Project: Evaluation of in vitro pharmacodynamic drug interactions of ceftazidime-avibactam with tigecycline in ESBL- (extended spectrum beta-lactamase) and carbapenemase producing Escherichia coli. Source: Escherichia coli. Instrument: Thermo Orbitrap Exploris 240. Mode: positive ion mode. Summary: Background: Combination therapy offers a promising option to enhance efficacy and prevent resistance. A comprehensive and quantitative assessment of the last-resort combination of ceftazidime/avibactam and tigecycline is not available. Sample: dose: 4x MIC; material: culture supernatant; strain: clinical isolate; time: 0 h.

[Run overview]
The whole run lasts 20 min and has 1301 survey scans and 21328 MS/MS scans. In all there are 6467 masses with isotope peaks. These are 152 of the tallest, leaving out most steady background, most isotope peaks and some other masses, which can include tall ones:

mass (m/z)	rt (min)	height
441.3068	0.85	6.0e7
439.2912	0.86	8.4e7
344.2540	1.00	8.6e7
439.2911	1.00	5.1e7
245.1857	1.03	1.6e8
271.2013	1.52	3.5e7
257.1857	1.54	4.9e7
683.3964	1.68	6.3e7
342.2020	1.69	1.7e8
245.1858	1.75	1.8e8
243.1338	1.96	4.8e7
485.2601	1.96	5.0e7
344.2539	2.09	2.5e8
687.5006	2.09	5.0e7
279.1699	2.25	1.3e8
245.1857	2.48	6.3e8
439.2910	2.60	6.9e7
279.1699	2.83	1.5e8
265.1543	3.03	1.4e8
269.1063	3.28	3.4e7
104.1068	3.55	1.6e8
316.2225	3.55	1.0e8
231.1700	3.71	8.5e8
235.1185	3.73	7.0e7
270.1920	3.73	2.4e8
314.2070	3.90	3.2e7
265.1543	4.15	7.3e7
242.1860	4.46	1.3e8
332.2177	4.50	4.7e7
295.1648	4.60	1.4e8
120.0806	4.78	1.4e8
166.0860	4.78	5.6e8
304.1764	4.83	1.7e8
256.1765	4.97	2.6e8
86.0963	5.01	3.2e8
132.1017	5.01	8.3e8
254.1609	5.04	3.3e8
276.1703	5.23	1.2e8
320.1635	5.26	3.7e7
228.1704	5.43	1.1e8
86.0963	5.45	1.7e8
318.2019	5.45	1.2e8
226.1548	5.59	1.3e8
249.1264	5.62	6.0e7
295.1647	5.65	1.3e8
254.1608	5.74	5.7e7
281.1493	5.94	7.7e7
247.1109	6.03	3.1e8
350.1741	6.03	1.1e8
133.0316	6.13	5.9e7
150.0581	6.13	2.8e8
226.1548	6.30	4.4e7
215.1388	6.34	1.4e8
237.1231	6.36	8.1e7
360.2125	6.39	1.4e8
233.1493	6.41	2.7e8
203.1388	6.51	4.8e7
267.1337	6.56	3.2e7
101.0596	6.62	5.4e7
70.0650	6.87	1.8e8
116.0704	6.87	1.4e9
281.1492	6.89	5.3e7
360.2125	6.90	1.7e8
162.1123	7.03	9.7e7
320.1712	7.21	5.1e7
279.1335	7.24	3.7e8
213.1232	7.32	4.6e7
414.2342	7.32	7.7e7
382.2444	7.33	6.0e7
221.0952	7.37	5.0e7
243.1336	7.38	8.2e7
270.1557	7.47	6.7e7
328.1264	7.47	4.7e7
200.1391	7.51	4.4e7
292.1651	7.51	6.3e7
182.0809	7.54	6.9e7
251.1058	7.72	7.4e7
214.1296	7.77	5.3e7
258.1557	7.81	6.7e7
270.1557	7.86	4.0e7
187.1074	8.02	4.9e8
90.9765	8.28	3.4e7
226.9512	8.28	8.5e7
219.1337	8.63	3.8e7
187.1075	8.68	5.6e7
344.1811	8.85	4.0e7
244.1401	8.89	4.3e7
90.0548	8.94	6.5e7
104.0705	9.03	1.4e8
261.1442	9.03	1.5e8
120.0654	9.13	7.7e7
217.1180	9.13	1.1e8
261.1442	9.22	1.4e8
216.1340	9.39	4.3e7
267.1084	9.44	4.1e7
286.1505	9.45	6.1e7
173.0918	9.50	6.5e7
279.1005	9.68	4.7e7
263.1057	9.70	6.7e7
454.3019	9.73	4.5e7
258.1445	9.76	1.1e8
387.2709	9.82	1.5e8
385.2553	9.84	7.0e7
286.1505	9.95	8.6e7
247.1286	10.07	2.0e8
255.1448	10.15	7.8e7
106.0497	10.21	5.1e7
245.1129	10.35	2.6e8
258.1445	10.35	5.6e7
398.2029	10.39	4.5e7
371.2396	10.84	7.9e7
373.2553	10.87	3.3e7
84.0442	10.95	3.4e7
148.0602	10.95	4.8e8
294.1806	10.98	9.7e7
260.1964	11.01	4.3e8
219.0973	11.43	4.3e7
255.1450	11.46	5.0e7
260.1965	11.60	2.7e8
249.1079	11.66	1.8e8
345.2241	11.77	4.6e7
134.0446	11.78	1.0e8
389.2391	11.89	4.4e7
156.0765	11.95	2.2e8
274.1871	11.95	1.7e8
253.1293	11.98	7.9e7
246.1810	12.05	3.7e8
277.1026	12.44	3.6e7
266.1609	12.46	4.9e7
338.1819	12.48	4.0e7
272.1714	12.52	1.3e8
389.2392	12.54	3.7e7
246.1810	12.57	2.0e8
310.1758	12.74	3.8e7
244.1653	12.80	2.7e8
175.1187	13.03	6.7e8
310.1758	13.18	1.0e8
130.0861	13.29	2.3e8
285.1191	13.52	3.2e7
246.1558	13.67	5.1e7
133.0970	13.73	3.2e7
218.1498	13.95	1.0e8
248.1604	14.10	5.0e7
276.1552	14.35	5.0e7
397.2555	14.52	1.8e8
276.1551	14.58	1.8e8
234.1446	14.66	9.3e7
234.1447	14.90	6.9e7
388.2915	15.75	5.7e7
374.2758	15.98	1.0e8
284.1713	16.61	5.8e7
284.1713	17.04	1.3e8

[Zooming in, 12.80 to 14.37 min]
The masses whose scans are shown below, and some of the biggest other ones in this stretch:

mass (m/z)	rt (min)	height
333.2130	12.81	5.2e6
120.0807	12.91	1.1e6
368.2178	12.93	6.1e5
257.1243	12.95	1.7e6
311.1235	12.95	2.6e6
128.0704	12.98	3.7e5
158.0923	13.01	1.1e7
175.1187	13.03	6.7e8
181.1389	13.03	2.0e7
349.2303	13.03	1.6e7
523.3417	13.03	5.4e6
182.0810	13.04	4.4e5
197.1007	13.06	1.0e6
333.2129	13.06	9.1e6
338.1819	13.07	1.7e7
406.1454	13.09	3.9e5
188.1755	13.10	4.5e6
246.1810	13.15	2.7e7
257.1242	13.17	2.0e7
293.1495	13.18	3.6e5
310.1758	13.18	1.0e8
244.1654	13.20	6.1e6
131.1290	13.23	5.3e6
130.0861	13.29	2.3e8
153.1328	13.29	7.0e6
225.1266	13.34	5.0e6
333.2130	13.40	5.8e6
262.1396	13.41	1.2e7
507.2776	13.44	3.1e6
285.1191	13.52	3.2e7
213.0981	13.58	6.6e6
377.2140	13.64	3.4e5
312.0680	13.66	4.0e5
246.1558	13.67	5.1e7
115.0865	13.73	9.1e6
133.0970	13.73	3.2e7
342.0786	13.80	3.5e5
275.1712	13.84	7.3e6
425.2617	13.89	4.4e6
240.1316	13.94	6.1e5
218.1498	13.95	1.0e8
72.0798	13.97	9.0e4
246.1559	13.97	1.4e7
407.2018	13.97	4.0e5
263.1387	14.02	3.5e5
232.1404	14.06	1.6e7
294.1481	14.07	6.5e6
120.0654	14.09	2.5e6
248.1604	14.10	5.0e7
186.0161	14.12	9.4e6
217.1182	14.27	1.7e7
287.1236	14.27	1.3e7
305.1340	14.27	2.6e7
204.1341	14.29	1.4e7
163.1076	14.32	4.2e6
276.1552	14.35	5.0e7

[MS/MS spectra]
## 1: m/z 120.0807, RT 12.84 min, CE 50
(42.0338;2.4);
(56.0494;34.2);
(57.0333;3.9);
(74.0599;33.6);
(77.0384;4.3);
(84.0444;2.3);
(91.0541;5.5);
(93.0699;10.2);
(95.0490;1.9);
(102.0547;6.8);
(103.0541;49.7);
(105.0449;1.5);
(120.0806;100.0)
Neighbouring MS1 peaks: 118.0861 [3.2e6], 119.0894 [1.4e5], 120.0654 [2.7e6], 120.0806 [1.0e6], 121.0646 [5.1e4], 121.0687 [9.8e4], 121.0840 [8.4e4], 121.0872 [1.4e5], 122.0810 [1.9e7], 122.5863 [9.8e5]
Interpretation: Composition C8H10N+; not identified further. May be an in-source fragment.
Assigned peaks: m/z 120.0806 C8H10N+ (precursor); m/z 103.0541 C8H7+ loss of NH3; m/z 93.0699 C7H9+ loss of HCN; m/z 91.0541 C7H7+ loss of CH3N; m/z 77.0384 C6H5+ loss of C2H5N; m/z 56.0494 C3H6N+ loss of C5H4; m/z 42.0338 C2H4N+ loss of C6H6

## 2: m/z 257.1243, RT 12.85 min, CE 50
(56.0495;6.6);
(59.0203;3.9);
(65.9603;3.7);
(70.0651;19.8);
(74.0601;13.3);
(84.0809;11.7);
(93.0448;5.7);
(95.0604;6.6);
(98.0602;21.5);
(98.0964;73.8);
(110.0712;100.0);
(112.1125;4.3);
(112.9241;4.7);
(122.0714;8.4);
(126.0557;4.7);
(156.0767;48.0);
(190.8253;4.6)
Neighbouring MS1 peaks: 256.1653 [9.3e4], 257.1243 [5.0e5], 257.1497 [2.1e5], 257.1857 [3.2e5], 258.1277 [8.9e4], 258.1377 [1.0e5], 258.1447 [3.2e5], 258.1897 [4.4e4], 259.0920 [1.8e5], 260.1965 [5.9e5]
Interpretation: C10H17N4O4+; most likely C10H16N4O4 as [M+H]+. No structure assigned.
Ranked candidates for C10H16N4O4 [M+H]+: Thr-His, CC(O)C(N)C(=O)NC(Cc1cnc[nH]1)C(=O)O 0.23; none of these 0.77
Assigned peaks: m/z 156.0767 C6H10N3O2+; m/z 126.0557 C6H8NO2+; m/z 122.0714 C6H8N3+; m/z 112.1125 C7H14N+; m/z 110.0712 C5H8N3+; m/z 98.0964 C6H12N+; m/z 98.0602 C5H8NO+; m/z 95.0604 C5H7N2+; m/z 93.0448 C5H5N2+; m/z 84.0809 C5H10N+; m/z 74.0601 C3H8NO+; m/z 70.0651 C4H8N+; m/z 56.0495 C3H6N+

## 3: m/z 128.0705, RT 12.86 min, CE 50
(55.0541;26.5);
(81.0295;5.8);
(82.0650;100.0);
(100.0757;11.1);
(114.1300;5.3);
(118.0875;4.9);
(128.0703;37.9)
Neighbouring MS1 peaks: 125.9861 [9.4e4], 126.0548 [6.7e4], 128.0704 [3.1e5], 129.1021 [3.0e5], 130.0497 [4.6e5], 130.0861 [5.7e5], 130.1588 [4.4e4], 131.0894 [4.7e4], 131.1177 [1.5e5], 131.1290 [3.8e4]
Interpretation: Composition C6H10NO2+; not identified further.
Ranked candidates: O=C(O)C1=NCCCC1 as [M+H]+ 0.31; Isoguvacine, O=C(O)C1=CCNCC1 as [M+H]+ 0.07; O=C(O)C1CCC(O)CN1 as [M+H-H2O]+ 0.04; 4-Methylene-proline, C=C1CNC(C(=O)O)C1 as [M+H]+ 0.04; none of these 0.54
Assigned peaks: m/z 128.0703 C6H10NO2+ (precursor); m/z 100.0757 C5H10NO+ loss of CO; m/z 82.0650 C5H8N+ loss of CH2O2; m/z 55.0541 C4H7+ loss of C2H3NO2

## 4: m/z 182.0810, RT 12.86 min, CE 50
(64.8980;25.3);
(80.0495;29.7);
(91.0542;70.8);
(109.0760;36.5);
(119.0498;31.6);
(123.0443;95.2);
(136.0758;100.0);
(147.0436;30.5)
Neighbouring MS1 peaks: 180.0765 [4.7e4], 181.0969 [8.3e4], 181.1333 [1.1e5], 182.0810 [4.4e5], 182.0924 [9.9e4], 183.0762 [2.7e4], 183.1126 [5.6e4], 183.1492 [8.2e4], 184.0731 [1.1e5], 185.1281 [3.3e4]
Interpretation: C9H11NO3, [M+H]+: Tyrosine or an isomer (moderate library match). O=C(O)C(N)Cc1ccc(O)cc1.
Assigned peaks: m/z 147.0436 C9H7O2+ loss of H2O + NH3; m/z 136.0758 C8H10NO+ loss of CH2O2; m/z 123.0443 C7H7O2+ loss of C2H5NO; m/z 119.0498 C8H7O+ loss of CH5NO2; m/z 91.0542 C7H7+ loss of C2H5NO3

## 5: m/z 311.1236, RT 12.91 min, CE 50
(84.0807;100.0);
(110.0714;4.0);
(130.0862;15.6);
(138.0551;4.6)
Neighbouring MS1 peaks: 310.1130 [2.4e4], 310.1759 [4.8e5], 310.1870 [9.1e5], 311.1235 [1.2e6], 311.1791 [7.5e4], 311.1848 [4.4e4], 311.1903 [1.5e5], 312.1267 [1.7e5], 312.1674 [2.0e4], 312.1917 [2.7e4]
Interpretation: Formula C14H18N2O6 ([M+H]+), rings plus double bonds: 7. No structure assigned.
Assigned peaks: m/z 138.0551 C7H8NO2+; m/z 130.0862 C6H12NO2+; m/z 84.0807 C5H10N+

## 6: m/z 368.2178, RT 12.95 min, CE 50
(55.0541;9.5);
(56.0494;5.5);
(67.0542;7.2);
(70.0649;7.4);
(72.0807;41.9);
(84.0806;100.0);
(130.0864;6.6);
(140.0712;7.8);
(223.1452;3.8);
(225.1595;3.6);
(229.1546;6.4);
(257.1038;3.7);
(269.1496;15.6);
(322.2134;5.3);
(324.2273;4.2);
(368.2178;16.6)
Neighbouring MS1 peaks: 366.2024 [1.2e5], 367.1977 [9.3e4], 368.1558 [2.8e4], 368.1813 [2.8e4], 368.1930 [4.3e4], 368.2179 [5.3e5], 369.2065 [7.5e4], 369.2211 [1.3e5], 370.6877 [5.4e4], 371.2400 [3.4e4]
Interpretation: Tentative composition C18H30N3O5+.
Assigned peaks: m/z 368.2178 C18H30N3O5+ (precursor); m/z 324.2273 C17H30N3O3+ loss of CO2; m/z 269.1496 C13H21N2O4+ loss of C5H9NO; m/z 229.1546 C11H21N2O3+; m/z 140.0712 C7H10NO2+; m/z 130.0864 C6H12NO2+; m/z 84.0806 C5H10N+; m/z 72.0807 C4H10N+; m/z 70.0649 C4H8N+; m/z 67.0542 C5H7+; m/z 56.0494 C3H6N+; m/z 55.0541 C4H7+

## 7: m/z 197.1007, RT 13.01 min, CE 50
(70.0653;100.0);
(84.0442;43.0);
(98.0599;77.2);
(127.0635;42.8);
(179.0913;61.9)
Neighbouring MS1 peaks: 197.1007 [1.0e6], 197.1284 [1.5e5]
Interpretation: Composition C6H14N4NaO2+; not identified further. Class: Carboxylic acids and derivatives. May be an in-source fragment.
Assigned peaks: m/z 98.0599 C5H8NO+ loss of CH6N3NaO; m/z 84.0442 C4H6NO+; m/z 70.0653 C4H8N+

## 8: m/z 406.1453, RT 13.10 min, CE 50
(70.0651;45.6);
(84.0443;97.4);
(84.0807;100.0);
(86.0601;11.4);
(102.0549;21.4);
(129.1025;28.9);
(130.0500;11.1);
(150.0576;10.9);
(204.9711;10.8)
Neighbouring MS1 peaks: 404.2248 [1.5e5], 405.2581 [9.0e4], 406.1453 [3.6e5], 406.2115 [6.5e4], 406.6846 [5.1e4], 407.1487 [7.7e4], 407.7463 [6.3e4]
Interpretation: C15H24N3O10+; most likely C15H23N3O10 as [M+H]+. No structure assigned.
Ranked candidates for C15H23N3O10 [M+H]+: H-Glu-Glu-Glu-OH, NC(CCC(=O)O)C(=O)NC(CCC(=O)O)C(=O)NC(CCC(=O)O)C(=O)O 0.43; none of these 0.57
Assigned peaks: m/z 130.0500 C5H8NO3+; m/z 129.1025 C6H13N2O+; m/z 102.0549 C4H8NO2+; m/z 86.0601 C4H8NO+; m/z 84.0807 C5H10N+; m/z 84.0443 C4H6NO+; m/z 70.0651 C4H8N+

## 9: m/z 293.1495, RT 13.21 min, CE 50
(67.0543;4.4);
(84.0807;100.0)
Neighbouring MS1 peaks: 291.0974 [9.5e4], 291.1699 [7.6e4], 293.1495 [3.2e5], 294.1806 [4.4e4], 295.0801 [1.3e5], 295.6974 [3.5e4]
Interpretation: Tentative composition C15H21N2O4+.
Assigned peaks: m/z 84.0807 C5H10N+; m/z 67.0543 C5H7+

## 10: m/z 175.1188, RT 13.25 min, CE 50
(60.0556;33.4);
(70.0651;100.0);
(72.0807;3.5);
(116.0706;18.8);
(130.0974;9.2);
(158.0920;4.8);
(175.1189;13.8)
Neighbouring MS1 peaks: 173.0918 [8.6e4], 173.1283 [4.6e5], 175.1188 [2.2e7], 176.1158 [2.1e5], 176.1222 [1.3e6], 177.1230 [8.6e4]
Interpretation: This mass peaks at the same time as that of scan 7, and the two masses fit one molecule, C6H14N4O2, as [M+Na]+ there and [M+H]+ here. C6H14N4O2, seen as [M+H]+. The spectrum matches Arginine, N=C(N)NCCCC(N)C(=O)O (MSI level 2).
Assigned peaks: m/z 175.1189 C6H15N4O2+ (precursor); m/z 158.0920 C6H12N3O2+ loss of NH3; m/z 130.0974 C5H12N3O+ loss of CH3NO; m/z 116.0706 C5H10NO2+ (piece *CCCC(N)C(=O)O); m/z 72.0807 C4H10N+; m/z 70.0651 C4H8N+

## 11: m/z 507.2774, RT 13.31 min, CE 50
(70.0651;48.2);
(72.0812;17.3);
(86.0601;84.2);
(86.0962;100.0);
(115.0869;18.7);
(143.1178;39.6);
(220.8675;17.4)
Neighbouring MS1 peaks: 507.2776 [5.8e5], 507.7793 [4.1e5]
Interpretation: Tentative composition C20H39N6O9+. This ion alone may not settle the call.
Assigned peaks: m/z 143.1178 C7H15N2O+; m/z 115.0869 C5H11N2O+; m/z 86.0962 C5H12N+; m/z 86.0601 C4H8NO+; m/z 72.0812 C4H10N+; m/z 70.0651 C4H8N+

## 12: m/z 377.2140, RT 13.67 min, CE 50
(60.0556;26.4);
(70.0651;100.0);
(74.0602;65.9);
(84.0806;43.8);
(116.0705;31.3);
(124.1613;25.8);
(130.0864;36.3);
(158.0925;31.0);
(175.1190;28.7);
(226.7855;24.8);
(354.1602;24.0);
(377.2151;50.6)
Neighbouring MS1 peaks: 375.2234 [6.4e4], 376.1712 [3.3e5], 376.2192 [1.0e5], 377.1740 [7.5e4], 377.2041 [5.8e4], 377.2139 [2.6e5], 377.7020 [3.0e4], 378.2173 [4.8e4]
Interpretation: C14H29N6O6+; most likely C14H28N6O6 as [M+H]+. No structure assigned.
Ranked candidates for C14H28N6O6 [M+H]+: Thr-Thr-Arg, CC(O)C(N)C(=O)NC(C(=O)NC(CCCN=C(N)N)C(=O)O)C(C)O 0.10; none of these 0.90
Assigned peaks: m/z 377.2151 C14H29N6O6+ (precursor); m/z 175.1190 C6H15N4O2+; m/z 158.0925 C6H12N3O2+; m/z 130.0864 C6H12NO2+; m/z 116.0705 C5H10NO2+; m/z 84.0806 C5H10N+; m/z 74.0602 C3H8NO+; m/z 70.0651 C4H8N+

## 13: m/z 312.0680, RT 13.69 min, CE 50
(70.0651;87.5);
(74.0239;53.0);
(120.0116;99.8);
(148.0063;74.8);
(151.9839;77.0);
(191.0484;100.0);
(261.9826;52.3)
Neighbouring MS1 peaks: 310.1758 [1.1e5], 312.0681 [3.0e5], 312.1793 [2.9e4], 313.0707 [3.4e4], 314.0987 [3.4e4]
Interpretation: C9H18N3O5S2+; most likely C9H17N3O5S2 as [M+H]+. No structure assigned. Class: Carboxylic acids and derivatives.
Ranked candidates for C9H17N3O5S2 [M+H]+: CC(N)C(=O)NC(CSSCC(N)C(=O)O)C(=O)O (in silico) 0.13; CC(NC(=O)C(N)CSSCC(N)C(=O)O)C(=O)O (in silico) 0.03; none of these 0.84
Assigned peaks: m/z 191.0484 C6H11N2O3S+; m/z 151.9839 C3H6NO2S2+; m/z 148.0063 C4H6NO3S+; m/z 120.0116 C3H6NO2S+; m/z 74.0239 C2H4NO2+; m/z 70.0651 C4H8N+

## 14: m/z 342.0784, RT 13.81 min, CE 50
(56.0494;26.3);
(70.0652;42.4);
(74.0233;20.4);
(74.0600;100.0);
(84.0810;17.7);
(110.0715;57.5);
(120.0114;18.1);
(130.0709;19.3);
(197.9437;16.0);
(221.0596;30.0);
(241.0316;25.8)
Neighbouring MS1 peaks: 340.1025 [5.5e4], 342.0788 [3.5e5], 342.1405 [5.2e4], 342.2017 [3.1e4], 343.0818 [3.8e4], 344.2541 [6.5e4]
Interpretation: C10H20N3O6S2+; most likely C10H19N3O6S2 as [M+H]+. No structure assigned.
Ranked candidates for C10H19N3O6S2 [M+H]+: CC(O)C(N)C(=O)NC(CSSCC(N)C(=O)O)C(=O)O (in silico) 0.20; none of these 0.80
Assigned peaks: m/z 241.0316 C6H13N2O4S2+; m/z 221.0596 C7H13N2O4S+; m/z 120.0114 C3H6NO2S+; m/z 110.0715 C5H8N3+; m/z 84.0810 C5H10N+; m/z 74.0600 C3H8NO+; m/z 74.0233 C2H4NO2+; m/z 70.0652 C4H8N+; m/z 56.0494 C3H6N+

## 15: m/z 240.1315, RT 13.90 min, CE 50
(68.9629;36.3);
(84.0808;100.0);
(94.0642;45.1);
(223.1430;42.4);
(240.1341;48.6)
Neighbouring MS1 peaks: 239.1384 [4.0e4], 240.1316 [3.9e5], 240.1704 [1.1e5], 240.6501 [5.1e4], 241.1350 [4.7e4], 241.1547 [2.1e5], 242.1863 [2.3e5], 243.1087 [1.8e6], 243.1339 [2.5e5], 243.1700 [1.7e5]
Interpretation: C9H19N3NaO3+; most likely C9H19N3O3 as [M+Na]+. No structure assigned. This ion alone may not settle the call.
Assigned peaks: m/z 240.1341 C9H19N3NaO3+ (precursor); m/z 94.0642 C6H8N+; m/z 84.0808 C5H10N+

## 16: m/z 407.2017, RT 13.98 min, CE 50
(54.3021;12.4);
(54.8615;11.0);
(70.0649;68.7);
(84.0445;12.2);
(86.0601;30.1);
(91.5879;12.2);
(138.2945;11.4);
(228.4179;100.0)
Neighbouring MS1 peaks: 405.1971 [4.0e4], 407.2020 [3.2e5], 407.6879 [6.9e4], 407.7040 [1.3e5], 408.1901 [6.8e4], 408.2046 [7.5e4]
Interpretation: Tentative composition C18H27N6O5+. This ion alone may not settle the call. Much of the strong signal is not assigned to this ion.

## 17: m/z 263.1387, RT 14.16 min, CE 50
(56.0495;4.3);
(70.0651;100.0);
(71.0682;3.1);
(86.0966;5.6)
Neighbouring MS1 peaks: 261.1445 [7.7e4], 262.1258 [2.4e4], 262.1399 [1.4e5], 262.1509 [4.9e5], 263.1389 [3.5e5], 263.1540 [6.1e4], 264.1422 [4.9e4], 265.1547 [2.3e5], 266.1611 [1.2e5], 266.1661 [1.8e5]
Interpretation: Likely Prolylyphenylalanine, O=C(O)C(Cc1ccccc1)NC(=O)C1CCCN1 or a close isomer (C14H18N2O3, [M+H]+).
Ranked candidates for C14H18N2O3 [M+H]+: Prolylyphenylalanine, O=C(O)C(Cc1ccccc1)NC(=O)C1CCCN1 0.36; none of these 0.64
Assigned peaks: m/z 86.0966 C5H12N+; m/z 70.0651 C4H8N+; m/z 56.0495 C3H6N+

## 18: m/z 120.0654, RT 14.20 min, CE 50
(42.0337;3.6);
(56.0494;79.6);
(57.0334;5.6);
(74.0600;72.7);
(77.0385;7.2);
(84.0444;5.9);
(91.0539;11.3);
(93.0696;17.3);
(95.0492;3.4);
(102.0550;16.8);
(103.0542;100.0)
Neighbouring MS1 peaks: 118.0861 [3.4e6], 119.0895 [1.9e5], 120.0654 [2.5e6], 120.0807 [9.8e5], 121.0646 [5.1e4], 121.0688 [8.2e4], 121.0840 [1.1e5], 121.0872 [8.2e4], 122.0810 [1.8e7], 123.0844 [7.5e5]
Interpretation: Composition C4H10NO3+; not identified further.
Assigned peaks: m/z 102.0550 C4H8NO2+ loss of H2O; m/z 84.0444 C4H6NO+ loss of 2 H2O; m/z 74.0600 C3H8NO+ loss of CH2O2; m/z 57.0334 C3H5O+ loss of CH5NO2; m/z 56.0494 C3H6N+ loss of CH2O2 + H2O

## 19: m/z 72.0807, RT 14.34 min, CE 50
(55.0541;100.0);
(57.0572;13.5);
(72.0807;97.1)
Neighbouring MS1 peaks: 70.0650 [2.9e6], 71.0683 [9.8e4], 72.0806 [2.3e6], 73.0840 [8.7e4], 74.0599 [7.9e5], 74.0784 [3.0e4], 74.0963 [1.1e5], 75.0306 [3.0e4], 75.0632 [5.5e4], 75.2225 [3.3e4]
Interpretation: Composition C4H10N+; not identified further.
Assigned peaks: m/z 72.0807 C4H10N+ (precursor); m/z 55.0541 C4H7+ loss of NH3

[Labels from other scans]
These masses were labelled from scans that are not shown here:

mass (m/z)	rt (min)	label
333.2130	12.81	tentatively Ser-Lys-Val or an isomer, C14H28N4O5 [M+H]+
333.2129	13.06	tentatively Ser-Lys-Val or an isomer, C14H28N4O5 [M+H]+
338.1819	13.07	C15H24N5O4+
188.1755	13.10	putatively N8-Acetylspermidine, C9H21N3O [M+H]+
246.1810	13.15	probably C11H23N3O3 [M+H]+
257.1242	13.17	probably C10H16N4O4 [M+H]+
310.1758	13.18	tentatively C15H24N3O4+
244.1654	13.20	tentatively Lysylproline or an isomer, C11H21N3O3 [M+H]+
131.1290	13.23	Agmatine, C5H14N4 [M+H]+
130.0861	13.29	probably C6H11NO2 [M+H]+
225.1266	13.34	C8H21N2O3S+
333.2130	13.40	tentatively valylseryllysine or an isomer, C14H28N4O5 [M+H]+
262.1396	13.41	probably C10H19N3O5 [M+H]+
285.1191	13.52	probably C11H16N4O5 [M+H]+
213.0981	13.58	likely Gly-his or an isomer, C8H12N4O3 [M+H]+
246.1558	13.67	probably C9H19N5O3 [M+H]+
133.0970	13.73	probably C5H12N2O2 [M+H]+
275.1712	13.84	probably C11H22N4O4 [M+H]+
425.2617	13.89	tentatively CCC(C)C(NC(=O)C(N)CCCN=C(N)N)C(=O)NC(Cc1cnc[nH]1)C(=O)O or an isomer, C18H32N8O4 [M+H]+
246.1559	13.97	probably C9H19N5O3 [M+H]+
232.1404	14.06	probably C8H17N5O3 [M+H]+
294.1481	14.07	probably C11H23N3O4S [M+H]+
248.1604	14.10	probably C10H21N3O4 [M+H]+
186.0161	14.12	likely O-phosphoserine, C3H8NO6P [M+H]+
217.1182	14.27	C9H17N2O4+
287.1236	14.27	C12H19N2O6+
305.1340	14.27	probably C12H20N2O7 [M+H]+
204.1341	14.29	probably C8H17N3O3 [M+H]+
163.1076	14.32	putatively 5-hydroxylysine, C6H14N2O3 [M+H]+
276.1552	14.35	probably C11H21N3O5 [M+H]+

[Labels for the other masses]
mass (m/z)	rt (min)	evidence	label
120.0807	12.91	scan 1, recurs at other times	C8H10N+ (perhaps background, or a peak's tail)
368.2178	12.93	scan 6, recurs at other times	tentatively C18H30N3O5+ (perhaps background, or a peak's tail)
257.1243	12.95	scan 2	probably C10H16N4O4 [M+H]+
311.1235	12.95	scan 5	probably C14H18N2O6 [M+H]+
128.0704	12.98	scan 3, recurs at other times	C6H10NO2+ (perhaps background, or a peak's tail)
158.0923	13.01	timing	probably [M+H-NH3]+ of the molecule that gives 175.1187 (putatively Arginine)
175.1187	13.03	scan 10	putatively Arginine, C6H14N4O2 [M+H]+
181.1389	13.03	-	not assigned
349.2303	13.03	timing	probably [2M+H]+ of the molecule that gives 175.1187 (putatively Arginine)
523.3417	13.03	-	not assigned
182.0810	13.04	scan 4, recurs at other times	tentatively Tyrosine or an isomer, C9H11NO3 [M+H]+ (perhaps background, or a peak's tail)
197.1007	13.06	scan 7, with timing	probably [M+Na]+ of the molecule that gives 175.1187 (putatively Arginine)
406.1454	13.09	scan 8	probably C15H23N3O10 [M+H]+
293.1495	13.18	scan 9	tentatively C15H21N2O4+
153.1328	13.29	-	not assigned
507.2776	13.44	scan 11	tentatively C20H39N6O9+
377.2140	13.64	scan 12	probably C14H28N6O6 [M+H]+
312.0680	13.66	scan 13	probably C9H17N3O5S2 [M+H]+
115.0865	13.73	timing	probably [M+H-H2O]+ of the molecule that gives 133.0970 (C5H12N2O2)
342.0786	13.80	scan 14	probably C10H19N3O6S2 [M+H]+
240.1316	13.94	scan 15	probably C9H19N3O3 [M+Na]+
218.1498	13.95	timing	probably [M+H]+ of the molecule that gives 240.1316 (C9H19N3O3)
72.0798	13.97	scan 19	C4H10N+
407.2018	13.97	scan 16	tentatively C18H27N6O5+ (the spectrum may be mixed)
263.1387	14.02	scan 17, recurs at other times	likely Prolylyphenylalanine or an isomer, C14H18N2O3 [M+H]+ (perhaps background, or a peak's tail)
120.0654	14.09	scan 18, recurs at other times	C4H10NO3+ (perhaps background, or a peak's tail)

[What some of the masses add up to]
- At 13.03 min, 4 masses probably come from one molecule, putatively Arginine (C6H14N4O2): 175.1187 [M+H]+, 197.1007 [M+Na]+, 349.2303 [2M+H]+ and 158.0923 [M+H-NH3]+.
- At 13.73 min, 2 masses probably come from one molecule, C5H12N2O2: 133.0970 [M+H]+ and 115.0865 [M+H-H2O]+.
- At 13.94 min, 2 masses probably come from one molecule, C9H19N3O3: 240.1316 [M+Na]+ and 218.1498 [M+H]+.